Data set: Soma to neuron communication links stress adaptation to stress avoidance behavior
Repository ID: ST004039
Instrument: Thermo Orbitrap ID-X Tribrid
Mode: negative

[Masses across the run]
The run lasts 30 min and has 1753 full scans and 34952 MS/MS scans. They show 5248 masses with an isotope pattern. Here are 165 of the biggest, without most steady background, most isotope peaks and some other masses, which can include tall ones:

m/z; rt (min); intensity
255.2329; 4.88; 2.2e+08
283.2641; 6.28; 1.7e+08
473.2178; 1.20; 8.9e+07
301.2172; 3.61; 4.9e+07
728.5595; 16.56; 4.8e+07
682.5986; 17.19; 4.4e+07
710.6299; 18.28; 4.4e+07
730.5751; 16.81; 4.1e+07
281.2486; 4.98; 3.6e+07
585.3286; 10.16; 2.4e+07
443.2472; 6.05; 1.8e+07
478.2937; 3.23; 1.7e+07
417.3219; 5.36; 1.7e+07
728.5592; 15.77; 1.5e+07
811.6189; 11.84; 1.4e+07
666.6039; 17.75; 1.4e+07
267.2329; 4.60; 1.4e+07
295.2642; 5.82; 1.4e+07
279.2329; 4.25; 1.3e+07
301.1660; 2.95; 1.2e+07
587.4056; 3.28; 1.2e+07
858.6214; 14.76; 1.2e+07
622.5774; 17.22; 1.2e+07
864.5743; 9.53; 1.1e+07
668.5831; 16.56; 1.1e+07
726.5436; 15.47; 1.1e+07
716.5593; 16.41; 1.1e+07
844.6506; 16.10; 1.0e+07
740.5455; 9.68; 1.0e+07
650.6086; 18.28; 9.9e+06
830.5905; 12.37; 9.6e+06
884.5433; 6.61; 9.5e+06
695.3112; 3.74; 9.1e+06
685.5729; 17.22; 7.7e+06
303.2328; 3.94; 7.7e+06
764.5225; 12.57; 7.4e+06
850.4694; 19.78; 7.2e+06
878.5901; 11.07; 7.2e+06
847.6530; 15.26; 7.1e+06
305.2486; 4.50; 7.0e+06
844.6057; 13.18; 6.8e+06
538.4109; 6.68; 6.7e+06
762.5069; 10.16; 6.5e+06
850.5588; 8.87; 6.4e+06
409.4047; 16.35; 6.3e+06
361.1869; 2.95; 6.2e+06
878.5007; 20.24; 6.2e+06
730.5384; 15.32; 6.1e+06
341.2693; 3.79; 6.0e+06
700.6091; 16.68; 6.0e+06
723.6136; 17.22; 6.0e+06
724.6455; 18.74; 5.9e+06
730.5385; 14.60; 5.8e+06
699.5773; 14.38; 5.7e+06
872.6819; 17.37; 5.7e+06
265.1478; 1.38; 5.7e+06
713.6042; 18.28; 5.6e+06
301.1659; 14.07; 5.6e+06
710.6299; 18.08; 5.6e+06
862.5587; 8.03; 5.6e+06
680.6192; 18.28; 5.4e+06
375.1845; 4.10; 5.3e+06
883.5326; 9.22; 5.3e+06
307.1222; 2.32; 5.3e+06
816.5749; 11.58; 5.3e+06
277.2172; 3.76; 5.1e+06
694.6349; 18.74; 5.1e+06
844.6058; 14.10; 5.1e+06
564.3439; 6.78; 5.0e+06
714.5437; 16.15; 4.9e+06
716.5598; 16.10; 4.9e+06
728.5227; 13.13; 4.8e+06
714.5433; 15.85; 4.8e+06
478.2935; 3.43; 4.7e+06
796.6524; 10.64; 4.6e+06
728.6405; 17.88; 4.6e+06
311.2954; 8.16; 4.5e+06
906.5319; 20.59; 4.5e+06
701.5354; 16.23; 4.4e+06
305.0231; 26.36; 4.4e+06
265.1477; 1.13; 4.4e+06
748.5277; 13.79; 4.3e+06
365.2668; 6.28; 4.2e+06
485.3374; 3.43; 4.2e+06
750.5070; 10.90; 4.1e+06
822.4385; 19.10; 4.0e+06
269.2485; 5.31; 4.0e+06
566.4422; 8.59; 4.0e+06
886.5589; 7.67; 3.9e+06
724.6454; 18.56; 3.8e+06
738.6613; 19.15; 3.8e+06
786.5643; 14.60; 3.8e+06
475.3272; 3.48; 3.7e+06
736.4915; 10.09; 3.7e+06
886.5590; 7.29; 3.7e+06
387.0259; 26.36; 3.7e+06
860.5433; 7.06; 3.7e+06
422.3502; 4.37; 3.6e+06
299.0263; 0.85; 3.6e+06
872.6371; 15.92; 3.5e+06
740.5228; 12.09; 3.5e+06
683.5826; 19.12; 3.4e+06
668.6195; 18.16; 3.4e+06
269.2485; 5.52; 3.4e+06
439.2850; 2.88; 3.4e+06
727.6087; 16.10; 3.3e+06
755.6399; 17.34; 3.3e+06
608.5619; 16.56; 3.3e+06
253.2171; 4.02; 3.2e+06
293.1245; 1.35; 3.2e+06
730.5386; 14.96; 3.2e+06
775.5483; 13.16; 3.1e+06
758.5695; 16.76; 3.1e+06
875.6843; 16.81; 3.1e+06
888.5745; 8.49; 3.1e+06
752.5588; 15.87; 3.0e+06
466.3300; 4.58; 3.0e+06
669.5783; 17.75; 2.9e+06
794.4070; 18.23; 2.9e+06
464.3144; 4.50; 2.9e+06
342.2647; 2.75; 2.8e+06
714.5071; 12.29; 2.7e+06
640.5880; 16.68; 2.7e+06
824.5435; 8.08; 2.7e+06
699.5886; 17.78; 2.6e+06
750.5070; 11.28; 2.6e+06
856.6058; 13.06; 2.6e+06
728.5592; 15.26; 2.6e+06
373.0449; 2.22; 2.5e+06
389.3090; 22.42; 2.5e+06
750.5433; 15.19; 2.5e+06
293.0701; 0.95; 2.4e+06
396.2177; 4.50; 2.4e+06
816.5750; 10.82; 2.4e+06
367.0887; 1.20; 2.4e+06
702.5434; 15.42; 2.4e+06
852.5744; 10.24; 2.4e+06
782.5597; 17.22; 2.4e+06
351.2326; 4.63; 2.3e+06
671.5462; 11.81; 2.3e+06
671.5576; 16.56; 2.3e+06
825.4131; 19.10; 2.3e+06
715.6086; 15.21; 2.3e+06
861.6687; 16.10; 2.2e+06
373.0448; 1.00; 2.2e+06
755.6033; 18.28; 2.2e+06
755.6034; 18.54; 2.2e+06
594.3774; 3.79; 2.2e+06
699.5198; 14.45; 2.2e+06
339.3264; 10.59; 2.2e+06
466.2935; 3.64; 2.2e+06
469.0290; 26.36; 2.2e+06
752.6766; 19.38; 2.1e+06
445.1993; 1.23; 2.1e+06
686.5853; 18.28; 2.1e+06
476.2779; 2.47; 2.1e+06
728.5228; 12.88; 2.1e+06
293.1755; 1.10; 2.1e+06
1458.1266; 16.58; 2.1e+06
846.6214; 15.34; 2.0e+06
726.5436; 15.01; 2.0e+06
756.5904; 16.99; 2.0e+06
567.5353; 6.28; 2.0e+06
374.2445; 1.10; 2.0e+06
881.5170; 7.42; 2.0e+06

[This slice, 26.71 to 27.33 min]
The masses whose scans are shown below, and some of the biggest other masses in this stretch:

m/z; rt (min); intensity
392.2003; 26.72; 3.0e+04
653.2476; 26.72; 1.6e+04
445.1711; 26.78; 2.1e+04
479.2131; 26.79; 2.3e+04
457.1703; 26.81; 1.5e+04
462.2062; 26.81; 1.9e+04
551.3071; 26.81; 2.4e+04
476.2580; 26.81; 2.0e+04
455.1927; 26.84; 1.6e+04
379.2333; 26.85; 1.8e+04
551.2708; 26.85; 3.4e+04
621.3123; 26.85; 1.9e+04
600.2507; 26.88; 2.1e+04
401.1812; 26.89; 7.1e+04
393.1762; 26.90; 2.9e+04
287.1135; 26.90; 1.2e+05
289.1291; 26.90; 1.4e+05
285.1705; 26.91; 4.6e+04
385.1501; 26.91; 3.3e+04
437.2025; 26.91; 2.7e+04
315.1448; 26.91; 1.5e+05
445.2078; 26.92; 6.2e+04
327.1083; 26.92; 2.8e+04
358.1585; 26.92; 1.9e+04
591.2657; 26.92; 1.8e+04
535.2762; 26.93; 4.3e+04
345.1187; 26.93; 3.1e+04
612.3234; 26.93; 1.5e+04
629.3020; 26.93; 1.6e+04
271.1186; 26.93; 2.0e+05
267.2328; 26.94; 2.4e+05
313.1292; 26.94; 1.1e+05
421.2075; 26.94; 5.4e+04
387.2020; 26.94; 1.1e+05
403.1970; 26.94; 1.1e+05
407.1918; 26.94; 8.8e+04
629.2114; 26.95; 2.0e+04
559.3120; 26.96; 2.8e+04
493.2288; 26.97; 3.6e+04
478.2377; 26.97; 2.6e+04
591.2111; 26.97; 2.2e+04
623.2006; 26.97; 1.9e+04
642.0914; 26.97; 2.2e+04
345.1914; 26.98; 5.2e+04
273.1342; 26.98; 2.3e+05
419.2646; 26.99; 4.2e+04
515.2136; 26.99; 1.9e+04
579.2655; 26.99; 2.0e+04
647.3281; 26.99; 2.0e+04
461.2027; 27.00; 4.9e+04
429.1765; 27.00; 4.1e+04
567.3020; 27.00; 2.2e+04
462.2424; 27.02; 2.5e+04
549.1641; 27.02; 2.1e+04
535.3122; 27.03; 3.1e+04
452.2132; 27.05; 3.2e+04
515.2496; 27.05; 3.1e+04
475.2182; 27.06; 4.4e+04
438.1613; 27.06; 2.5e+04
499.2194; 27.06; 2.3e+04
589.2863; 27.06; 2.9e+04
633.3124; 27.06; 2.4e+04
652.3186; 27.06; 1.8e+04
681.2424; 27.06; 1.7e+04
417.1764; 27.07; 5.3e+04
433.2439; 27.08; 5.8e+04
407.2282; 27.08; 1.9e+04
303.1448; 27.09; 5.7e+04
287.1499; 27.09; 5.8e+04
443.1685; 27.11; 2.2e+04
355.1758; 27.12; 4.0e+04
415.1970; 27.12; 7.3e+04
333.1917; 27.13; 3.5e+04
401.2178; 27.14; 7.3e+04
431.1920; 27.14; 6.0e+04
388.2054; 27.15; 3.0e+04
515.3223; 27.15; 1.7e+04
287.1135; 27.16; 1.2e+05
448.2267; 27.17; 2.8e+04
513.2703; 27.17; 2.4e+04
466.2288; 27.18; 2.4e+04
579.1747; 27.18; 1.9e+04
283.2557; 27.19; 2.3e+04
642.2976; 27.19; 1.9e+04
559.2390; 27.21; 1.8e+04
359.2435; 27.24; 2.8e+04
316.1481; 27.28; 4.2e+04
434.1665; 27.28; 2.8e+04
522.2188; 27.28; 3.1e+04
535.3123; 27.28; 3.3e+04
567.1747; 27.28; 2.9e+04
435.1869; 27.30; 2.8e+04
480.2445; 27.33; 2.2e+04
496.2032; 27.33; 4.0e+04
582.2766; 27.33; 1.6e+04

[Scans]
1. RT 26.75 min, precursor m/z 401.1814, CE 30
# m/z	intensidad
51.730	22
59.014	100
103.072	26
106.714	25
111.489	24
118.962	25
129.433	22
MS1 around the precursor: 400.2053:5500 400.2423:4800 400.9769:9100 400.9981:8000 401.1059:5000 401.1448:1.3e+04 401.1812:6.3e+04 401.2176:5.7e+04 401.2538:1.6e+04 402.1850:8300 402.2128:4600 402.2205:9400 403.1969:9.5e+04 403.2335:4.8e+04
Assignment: Composition C19H29O9-; not identified further. This scan alone may not settle the call. Some main peaks are unassigned, so the spectrum may be mixed. The spectrum may be mixed.

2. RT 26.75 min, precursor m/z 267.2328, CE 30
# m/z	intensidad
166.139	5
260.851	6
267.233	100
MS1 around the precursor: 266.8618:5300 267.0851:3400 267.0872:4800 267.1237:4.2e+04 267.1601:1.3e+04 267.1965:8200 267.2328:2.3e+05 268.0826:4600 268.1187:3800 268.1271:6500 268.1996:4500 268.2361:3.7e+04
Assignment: Composition C17H31O2-; not identified further. This scan alone may not settle the call.

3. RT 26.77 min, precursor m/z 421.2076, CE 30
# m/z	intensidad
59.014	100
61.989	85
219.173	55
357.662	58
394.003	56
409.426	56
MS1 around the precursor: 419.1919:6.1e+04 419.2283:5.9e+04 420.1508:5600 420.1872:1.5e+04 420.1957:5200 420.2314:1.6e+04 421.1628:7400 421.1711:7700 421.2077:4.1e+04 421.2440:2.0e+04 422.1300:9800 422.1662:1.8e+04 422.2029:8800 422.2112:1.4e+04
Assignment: Best ion formula, uncertain: C19H33O10-. Another ion of the same compound would help confirm this. Some main peaks are unassigned, so the spectrum may be mixed.

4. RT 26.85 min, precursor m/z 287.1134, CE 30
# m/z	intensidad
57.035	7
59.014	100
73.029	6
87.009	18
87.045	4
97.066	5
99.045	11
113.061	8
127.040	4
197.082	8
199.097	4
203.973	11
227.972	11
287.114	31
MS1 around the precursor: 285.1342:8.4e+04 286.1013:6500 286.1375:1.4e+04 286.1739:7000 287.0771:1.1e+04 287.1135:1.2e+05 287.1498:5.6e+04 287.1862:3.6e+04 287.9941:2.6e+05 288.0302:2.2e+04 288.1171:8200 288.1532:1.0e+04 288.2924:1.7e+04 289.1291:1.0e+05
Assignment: Best ion formula, uncertain: C13H19O7-.
Annotated peaks: m/z 57.035 C3H5O-; m/z 59.014 C2H3O2-; m/z 73.029 C3H5O2-; m/z 87.009 C3H3O3-; m/z 87.045 C4H7O2-; m/z 97.066 C6H9O- loss of C7H10O6; m/z 99.045 C5H7O2- loss of C8H12O5; m/z 113.061 C6H9O2- loss of C7H10O5; m/z 197.082 C10H13O4- loss of C3H6O3; m/z 199.097 C10H15O4- loss of C3H4O3; m/z 287.114 C13H19O7- precursor

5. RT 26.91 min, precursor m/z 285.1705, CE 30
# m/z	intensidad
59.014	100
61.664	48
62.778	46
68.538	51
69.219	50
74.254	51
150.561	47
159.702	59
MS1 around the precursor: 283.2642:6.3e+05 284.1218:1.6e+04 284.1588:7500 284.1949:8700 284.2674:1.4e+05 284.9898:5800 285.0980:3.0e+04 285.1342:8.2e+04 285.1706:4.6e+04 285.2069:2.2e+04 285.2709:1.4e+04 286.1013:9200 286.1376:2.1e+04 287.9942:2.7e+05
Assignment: Composition C15H25O5-; not identified further. This scan alone may not settle the call. Some main peaks are unassigned, so the spectrum may be mixed. The spectrum may be mixed.

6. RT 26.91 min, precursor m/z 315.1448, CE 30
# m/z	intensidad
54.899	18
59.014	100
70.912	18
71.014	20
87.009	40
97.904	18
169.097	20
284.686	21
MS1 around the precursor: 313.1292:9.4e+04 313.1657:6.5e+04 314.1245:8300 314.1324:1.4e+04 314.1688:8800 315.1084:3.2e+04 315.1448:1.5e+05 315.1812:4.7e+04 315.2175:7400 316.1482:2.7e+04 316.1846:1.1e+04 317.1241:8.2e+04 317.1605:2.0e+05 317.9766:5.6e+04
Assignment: Best ion formula, uncertain: C15H23O7-. This scan alone may not settle the call.
Annotated peaks: m/z 59.014 C2H3O2-; m/z 71.014 C3H3O2-; m/z 87.009 C3H3O3-

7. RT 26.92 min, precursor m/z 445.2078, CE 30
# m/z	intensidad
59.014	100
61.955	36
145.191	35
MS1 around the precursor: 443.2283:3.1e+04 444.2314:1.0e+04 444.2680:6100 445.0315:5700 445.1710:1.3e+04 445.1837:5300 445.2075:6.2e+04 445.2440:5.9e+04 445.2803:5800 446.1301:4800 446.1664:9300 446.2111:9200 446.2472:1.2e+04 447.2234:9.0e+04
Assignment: Composition C21H33O10-; not identified further. This scan alone may not settle the call. The spectrum may be mixed.
Annotated peaks: m/z 59.014 C2H3O2-

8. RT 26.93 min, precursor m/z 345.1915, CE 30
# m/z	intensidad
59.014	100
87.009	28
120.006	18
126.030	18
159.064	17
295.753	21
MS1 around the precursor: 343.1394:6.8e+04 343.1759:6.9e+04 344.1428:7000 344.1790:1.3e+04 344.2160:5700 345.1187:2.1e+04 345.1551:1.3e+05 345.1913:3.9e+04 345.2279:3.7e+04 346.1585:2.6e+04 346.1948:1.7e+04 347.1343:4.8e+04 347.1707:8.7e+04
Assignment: Best ion formula, uncertain: C17H29O7-. The spectrum may be mixed.
Annotated peaks: m/z 59.014 C2H3O2-; m/z 87.009 C3H3O3-

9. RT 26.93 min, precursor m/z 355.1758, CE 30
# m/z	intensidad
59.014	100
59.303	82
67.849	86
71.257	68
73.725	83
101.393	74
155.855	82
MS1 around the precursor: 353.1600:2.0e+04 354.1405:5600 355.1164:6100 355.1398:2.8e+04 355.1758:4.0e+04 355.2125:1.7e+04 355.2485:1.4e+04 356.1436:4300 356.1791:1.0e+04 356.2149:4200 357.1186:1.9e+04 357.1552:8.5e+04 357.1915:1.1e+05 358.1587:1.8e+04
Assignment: Best ion formula, uncertain: C18H27O7-. This scan alone may not settle the call. Some main peaks are unassigned, so the spectrum may be mixed. The spectrum may be mixed.

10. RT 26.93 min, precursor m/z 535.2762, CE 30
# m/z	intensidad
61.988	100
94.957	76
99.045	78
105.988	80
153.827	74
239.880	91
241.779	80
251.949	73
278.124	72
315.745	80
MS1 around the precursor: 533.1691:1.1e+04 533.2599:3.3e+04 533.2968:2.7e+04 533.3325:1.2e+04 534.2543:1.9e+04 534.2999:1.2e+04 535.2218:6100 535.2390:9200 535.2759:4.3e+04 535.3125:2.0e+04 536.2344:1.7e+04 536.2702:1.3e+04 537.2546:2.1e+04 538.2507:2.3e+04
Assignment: Best ion formula, uncertain: C25H43O12-. Another ion of the same compound would help confirm this. Some main peaks are unassigned, so the spectrum may be mixed.

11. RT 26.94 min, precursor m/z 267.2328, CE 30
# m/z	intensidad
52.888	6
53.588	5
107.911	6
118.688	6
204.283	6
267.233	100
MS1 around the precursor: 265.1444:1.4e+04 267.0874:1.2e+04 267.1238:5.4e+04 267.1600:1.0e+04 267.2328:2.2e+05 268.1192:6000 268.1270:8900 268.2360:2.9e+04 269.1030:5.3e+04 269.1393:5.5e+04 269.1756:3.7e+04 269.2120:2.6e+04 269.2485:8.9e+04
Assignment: Composition C17H31O2-; not identified further. This scan alone may not settle the call.

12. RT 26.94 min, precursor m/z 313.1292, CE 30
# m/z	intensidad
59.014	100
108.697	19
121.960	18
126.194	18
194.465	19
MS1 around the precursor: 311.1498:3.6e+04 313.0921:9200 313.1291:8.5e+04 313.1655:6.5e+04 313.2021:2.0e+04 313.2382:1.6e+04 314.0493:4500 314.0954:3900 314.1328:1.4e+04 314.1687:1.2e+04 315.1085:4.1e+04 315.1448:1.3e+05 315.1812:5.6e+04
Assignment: Best ion formula, uncertain: C15H21O7-. This scan alone may not settle the call. The spectrum may be mixed.
Annotated peaks: m/z 59.014 C2H3O2-

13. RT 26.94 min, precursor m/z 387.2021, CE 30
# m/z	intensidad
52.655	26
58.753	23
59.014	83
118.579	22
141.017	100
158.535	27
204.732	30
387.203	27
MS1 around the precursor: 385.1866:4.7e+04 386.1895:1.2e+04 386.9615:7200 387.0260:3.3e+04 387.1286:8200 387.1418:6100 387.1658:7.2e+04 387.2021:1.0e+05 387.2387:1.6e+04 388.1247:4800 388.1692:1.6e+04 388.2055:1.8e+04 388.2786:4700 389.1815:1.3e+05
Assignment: Best ion formula, uncertain: C19H31O8-. This scan alone may not settle the call. Some main peaks are unassigned, so the spectrum may be mixed. The spectrum may be mixed.

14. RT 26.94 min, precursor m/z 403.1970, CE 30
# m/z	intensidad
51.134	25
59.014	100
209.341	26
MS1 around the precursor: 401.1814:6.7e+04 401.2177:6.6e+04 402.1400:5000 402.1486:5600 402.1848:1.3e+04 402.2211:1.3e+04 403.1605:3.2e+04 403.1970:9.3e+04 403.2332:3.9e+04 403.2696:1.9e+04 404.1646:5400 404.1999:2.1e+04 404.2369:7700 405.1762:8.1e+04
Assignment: Composition C19H31O9-; not identified further. This scan alone may not settle the call.
Annotated peaks: m/z 59.014 C2H3O2-

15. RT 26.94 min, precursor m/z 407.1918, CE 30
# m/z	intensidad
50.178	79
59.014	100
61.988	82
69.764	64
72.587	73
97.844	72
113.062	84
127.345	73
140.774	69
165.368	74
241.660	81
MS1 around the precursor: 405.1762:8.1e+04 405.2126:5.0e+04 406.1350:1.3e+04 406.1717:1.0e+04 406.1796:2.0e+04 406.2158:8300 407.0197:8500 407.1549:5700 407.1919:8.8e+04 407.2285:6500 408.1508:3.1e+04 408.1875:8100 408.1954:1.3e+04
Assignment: Best ion formula, uncertain: C18H31O10-. Some main peaks are unassigned, so the spectrum may be mixed.

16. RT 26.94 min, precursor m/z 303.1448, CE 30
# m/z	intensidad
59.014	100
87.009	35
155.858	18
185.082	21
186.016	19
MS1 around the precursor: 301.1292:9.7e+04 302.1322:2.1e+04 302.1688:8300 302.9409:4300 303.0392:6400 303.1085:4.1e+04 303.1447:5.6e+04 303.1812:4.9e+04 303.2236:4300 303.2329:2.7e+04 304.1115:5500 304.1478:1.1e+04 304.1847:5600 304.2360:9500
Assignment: Composition C14H23O7-; not identified further. This scan alone may not settle the call. The spectrum may be mixed.
Annotated peaks: m/z 59.014 C2H3O2-; m/z 87.009 C3H3O3-; m/z 185.082 C9H13O4- loss of C5H10O3

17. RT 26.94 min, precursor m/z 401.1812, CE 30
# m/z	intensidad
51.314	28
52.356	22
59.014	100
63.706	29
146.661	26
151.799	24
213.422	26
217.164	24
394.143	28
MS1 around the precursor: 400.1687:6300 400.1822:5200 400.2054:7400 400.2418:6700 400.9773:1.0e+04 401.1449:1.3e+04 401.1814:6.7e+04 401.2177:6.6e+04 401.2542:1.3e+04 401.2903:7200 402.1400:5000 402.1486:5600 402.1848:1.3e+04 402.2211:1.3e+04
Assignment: Best ion formula, uncertain: C19H29O9-. Some main peaks are unassigned, so the spectrum may be mixed. The spectrum may be mixed.

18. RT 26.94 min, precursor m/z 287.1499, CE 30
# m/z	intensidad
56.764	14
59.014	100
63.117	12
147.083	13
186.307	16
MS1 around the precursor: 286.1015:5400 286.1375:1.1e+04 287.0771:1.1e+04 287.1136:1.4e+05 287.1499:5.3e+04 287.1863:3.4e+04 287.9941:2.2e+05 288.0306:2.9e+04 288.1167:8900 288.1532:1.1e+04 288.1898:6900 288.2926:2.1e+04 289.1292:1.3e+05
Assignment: Composition C14H23O6-; not identified further. This scan alone may not settle the call. The spectrum may be mixed.
Annotated peaks: m/z 59.014 C2H3O2-

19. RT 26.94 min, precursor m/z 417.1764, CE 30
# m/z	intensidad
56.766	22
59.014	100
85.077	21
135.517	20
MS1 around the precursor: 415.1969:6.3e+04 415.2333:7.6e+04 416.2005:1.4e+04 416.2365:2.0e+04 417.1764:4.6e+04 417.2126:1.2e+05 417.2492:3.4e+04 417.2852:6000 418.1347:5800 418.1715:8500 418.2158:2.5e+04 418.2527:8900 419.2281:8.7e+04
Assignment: Composition C19H29O10-; not identified further. This scan alone may not settle the call. The spectrum may be mixed.
Annotated peaks: m/z 59.014 C2H3O2-

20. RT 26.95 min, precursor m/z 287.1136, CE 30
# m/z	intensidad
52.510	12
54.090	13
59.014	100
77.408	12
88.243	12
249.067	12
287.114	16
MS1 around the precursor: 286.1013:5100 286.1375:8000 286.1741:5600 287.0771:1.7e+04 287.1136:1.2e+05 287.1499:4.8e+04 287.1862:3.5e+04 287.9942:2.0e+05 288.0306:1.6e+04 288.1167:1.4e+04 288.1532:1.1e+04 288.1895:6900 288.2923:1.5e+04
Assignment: Composition C13H19O7-; not identified further. This scan alone may not settle the call.
Annotated peaks: m/z 59.014 C2H3O2-; m/z 287.114 C13H19O7- precursor

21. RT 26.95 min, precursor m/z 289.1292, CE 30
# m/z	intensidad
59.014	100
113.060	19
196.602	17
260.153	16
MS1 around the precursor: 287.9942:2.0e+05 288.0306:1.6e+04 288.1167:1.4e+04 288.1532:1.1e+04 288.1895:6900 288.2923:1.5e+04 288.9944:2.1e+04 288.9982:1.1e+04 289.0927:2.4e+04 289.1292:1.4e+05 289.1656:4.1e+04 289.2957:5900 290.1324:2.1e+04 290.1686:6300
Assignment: Best ion formula, uncertain: C13H21O7-.
Annotated peaks: m/z 59.014 C2H3O2-; m/z 113.060 C6H9O2- loss of C7H12O5

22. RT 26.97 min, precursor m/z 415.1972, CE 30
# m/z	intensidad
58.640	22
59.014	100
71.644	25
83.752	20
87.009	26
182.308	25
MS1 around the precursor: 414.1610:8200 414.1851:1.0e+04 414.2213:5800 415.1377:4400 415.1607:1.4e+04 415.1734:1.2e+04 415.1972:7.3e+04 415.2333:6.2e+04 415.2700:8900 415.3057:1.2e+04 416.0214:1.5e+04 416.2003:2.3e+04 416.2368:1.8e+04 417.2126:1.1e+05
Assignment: Composition C20H31O9-; not identified further. The spectrum may be mixed.
Annotated peaks: m/z 59.014 C2H3O2-; m/z 87.009 C3H3O3-

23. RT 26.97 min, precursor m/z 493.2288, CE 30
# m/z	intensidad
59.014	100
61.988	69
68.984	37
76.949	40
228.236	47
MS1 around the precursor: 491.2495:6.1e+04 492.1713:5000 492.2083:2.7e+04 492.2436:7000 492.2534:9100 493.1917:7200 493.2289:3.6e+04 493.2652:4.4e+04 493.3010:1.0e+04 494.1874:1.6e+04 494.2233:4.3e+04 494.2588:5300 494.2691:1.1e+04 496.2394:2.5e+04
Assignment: Best ion formula, uncertain: C22H37O12-. Another ion of the same compound would help confirm this. Some main peaks are unassigned, so the spectrum may be mixed. The spectrum may be mixed.

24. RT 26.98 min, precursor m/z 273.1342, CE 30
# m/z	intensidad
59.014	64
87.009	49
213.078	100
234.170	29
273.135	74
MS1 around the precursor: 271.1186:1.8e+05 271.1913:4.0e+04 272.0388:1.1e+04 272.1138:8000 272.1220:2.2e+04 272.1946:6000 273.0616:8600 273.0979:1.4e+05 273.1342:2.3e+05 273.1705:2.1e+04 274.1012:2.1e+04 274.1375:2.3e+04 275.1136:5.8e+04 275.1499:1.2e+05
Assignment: Composition C13H21O6-; not identified further. This scan alone may not settle the call.

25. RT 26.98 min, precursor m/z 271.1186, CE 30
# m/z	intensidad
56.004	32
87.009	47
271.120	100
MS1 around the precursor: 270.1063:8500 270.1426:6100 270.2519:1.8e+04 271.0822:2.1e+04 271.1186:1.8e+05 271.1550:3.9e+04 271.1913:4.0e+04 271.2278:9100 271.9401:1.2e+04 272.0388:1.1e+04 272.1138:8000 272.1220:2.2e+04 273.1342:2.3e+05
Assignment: Composition C13H19O6-; not identified further. This scan alone may not settle the call.
Annotated peaks: m/z 87.009 C3H3O3- loss of C10H16O3; m/z 271.120 C13H19O6- precursor

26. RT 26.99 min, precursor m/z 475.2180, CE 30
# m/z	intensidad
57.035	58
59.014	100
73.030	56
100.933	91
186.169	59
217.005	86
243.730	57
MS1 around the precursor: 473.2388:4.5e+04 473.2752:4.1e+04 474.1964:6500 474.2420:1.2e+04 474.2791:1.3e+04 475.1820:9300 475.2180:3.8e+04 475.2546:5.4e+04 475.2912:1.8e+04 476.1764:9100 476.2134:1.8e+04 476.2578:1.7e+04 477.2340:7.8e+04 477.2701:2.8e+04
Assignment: Composition C22H35O11-; not identified further. Another ion of the same compound would help confirm this. Some main peaks are unassigned, so the spectrum may be mixed. The spectrum may be mixed.

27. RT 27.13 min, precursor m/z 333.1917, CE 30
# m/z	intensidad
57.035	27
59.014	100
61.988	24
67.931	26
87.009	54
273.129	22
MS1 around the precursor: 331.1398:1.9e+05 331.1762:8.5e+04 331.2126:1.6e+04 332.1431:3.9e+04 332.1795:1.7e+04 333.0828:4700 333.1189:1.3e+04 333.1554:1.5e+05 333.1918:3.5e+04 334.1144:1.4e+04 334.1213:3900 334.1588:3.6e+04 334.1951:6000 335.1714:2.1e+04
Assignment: Best ion formula, uncertain: C16H29O7-. This scan alone may not settle the call. The spectrum may be mixed.
Annotated peaks: m/z 57.035 C3H5O-; m/z 59.014 C2H3O2-; m/z 87.009 C3H3O3-

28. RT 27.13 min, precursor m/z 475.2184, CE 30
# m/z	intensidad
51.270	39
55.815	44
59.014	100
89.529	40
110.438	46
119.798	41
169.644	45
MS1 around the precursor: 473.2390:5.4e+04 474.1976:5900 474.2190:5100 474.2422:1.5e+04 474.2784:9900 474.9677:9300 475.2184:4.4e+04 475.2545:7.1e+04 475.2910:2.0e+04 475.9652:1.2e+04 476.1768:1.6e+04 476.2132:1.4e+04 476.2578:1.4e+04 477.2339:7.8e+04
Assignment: Composition C22H35O11-; not identified further. Another ion of the same compound would help confirm this. Some main peaks are unassigned, so the spectrum may be mixed. The spectrum may be mixed.

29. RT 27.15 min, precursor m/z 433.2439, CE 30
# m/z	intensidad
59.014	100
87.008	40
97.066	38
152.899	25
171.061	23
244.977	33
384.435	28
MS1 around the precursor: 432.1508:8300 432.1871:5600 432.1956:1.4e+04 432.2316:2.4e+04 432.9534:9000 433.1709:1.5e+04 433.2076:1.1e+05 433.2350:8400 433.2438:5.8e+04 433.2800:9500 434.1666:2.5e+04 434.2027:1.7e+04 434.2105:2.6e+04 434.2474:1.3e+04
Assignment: Best ion formula, uncertain: C21H37O9-. The spectrum may be mixed.
Annotated peaks: m/z 59.014 C2H3O2-; m/z 87.008 C3H3O3-; m/z 97.066 C6H9O-

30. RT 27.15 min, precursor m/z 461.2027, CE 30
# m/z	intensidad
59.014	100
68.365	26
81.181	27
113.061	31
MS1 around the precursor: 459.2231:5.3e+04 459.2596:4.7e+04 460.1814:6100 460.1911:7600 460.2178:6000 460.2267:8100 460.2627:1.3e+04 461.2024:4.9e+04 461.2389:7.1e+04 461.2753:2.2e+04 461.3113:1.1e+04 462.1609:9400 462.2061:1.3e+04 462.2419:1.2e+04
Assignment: Best ion formula, uncertain: C21H33O11-. The spectrum may be mixed.
Annotated peaks: m/z 59.014 C2H3O2-; m/z 113.061 C6H9O2-

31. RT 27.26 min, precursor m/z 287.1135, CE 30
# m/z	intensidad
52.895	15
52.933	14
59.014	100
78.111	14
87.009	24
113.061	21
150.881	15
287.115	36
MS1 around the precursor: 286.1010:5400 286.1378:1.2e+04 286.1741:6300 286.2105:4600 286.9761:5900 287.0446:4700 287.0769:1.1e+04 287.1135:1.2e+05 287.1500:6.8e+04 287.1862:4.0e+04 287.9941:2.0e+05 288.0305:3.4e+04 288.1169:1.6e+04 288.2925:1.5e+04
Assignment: Composition C13H19O7-; not identified further.
Annotated peaks: m/z 59.014 C2H3O2-; m/z 87.009 C3H3O3-; m/z 113.061 C6H9O2- loss of C7H10O5; m/z 287.115 C13H19O7- precursor

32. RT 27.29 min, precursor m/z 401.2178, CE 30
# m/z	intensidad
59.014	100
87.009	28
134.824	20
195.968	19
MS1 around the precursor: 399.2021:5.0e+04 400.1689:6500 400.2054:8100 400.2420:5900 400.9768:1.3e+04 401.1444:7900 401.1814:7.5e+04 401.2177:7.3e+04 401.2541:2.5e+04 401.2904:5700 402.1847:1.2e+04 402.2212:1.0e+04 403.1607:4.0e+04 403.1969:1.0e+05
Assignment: Best ion formula, uncertain: C20H33O8-. The spectrum may be mixed.
Annotated peaks: m/z 59.014 C2H3O2-; m/z 87.009 C3H3O3-

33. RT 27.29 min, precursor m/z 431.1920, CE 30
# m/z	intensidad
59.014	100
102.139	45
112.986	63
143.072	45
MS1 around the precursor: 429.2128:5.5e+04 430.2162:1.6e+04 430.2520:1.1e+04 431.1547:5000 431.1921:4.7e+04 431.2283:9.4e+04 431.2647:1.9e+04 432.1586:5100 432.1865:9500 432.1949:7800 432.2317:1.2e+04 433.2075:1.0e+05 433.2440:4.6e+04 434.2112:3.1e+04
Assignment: Best ion formula, uncertain: C20H31O10-. This scan alone may not settle the call. The spectrum may be mixed.
Annotated peaks: m/z 59.014 C2H3O2-; m/z 143.072 C7H11O3-

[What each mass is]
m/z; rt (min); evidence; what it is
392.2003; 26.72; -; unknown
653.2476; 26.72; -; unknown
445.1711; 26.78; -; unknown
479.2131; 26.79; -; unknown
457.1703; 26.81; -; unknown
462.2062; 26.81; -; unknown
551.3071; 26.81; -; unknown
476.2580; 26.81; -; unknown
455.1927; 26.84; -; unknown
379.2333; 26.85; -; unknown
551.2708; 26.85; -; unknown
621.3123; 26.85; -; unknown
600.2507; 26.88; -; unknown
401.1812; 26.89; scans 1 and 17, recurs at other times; probably C19H29O9- (the spectrum may be mixed) (perhaps background, or a peak's tail)
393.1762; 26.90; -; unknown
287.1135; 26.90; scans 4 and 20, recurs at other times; tentatively C13H19O7- (perhaps background, or a peak's tail)
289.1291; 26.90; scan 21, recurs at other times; tentatively C13H21O7- (perhaps background, or a peak's tail)
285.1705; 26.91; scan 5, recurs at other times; probably C15H25O5- (the spectrum may be mixed) (perhaps background, or a peak's tail)
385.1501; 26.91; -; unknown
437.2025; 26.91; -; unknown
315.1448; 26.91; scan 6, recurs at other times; tentatively C15H23O7- (perhaps background, or a peak's tail)
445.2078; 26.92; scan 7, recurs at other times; probably C21H33O10- (the spectrum may be mixed) (perhaps background, or a peak's tail)
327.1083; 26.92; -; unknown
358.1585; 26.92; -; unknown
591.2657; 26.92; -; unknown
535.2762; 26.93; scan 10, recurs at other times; tentatively C25H43O12- (the spectrum may be mixed) (perhaps background, or a peak's tail)
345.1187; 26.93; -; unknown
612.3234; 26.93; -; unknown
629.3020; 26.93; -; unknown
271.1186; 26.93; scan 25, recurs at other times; probably C13H19O6- (perhaps background, or a peak's tail)
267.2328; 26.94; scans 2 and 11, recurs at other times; probably C17H31O2- (perhaps background, or a peak's tail)
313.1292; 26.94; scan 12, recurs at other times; tentatively C15H21O7- (the spectrum may be mixed) (perhaps background, or a peak's tail)
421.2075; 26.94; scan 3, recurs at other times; tentatively C19H33O10- (the spectrum may be mixed) (perhaps background, or a peak's tail)
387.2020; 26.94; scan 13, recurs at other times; tentatively C19H31O8- (the spectrum may be mixed) (perhaps background, or a peak's tail)
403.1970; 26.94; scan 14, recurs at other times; probably C19H31O9- (perhaps background, or a peak's tail)
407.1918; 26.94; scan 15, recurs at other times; tentatively C18H31O10- (the spectrum may be mixed) (perhaps background, or a peak's tail)
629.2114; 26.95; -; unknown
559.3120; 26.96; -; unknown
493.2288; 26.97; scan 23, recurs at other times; tentatively C22H37O12- (the spectrum may be mixed) (perhaps background, or a peak's tail)
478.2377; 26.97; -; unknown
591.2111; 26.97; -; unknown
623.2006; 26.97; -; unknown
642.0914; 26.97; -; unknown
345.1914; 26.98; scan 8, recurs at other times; tentatively C17H29O7- (the spectrum may be mixed) (perhaps background, or a peak's tail)
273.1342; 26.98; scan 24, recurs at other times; probably C13H21O6- (perhaps background, or a peak's tail)
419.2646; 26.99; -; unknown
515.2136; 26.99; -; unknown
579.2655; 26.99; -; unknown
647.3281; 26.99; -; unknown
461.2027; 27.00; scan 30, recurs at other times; tentatively C21H33O11- (the spectrum may be mixed) (perhaps background, or a peak's tail)
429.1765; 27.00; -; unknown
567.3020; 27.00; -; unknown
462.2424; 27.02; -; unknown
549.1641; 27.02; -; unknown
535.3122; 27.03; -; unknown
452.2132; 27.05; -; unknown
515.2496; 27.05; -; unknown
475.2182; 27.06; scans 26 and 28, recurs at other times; probably C22H35O11- (the spectrum may be mixed) (perhaps background, or a peak's tail)
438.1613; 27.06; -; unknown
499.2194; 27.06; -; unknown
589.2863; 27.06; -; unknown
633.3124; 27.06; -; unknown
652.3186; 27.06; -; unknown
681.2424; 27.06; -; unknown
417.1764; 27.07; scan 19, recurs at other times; probably C19H29O10- (the spectrum may be mixed) (perhaps background, or a peak's tail)
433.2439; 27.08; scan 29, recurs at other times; tentatively C21H37O9- (the spectrum may be mixed) (perhaps background, or a peak's tail)
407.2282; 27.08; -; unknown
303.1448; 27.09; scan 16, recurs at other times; probably C14H23O7- (the spectrum may be mixed) (perhaps background, or a peak's tail)
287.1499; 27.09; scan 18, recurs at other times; probably C14H23O6- (the spectrum may be mixed) (perhaps background, or a peak's tail)
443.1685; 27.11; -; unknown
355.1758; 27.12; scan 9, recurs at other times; tentatively C18H27O7- (the spectrum may be mixed) (perhaps background, or a peak's tail)
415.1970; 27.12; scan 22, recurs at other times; C20H31O9- (the spectrum may be mixed) (perhaps background, or a peak's tail)
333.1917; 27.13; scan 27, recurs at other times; tentatively C16H29O7- (the spectrum may be mixed) (perhaps background, or a peak's tail)
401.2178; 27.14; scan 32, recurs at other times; tentatively C20H33O8- (the spectrum may be mixed) (perhaps background, or a peak's tail)
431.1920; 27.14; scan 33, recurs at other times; tentatively C20H31O10- (the spectrum may be mixed) (perhaps background, or a peak's tail)
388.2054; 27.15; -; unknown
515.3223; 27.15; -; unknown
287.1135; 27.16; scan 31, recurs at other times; C13H19O7- (perhaps background, or a peak's tail)
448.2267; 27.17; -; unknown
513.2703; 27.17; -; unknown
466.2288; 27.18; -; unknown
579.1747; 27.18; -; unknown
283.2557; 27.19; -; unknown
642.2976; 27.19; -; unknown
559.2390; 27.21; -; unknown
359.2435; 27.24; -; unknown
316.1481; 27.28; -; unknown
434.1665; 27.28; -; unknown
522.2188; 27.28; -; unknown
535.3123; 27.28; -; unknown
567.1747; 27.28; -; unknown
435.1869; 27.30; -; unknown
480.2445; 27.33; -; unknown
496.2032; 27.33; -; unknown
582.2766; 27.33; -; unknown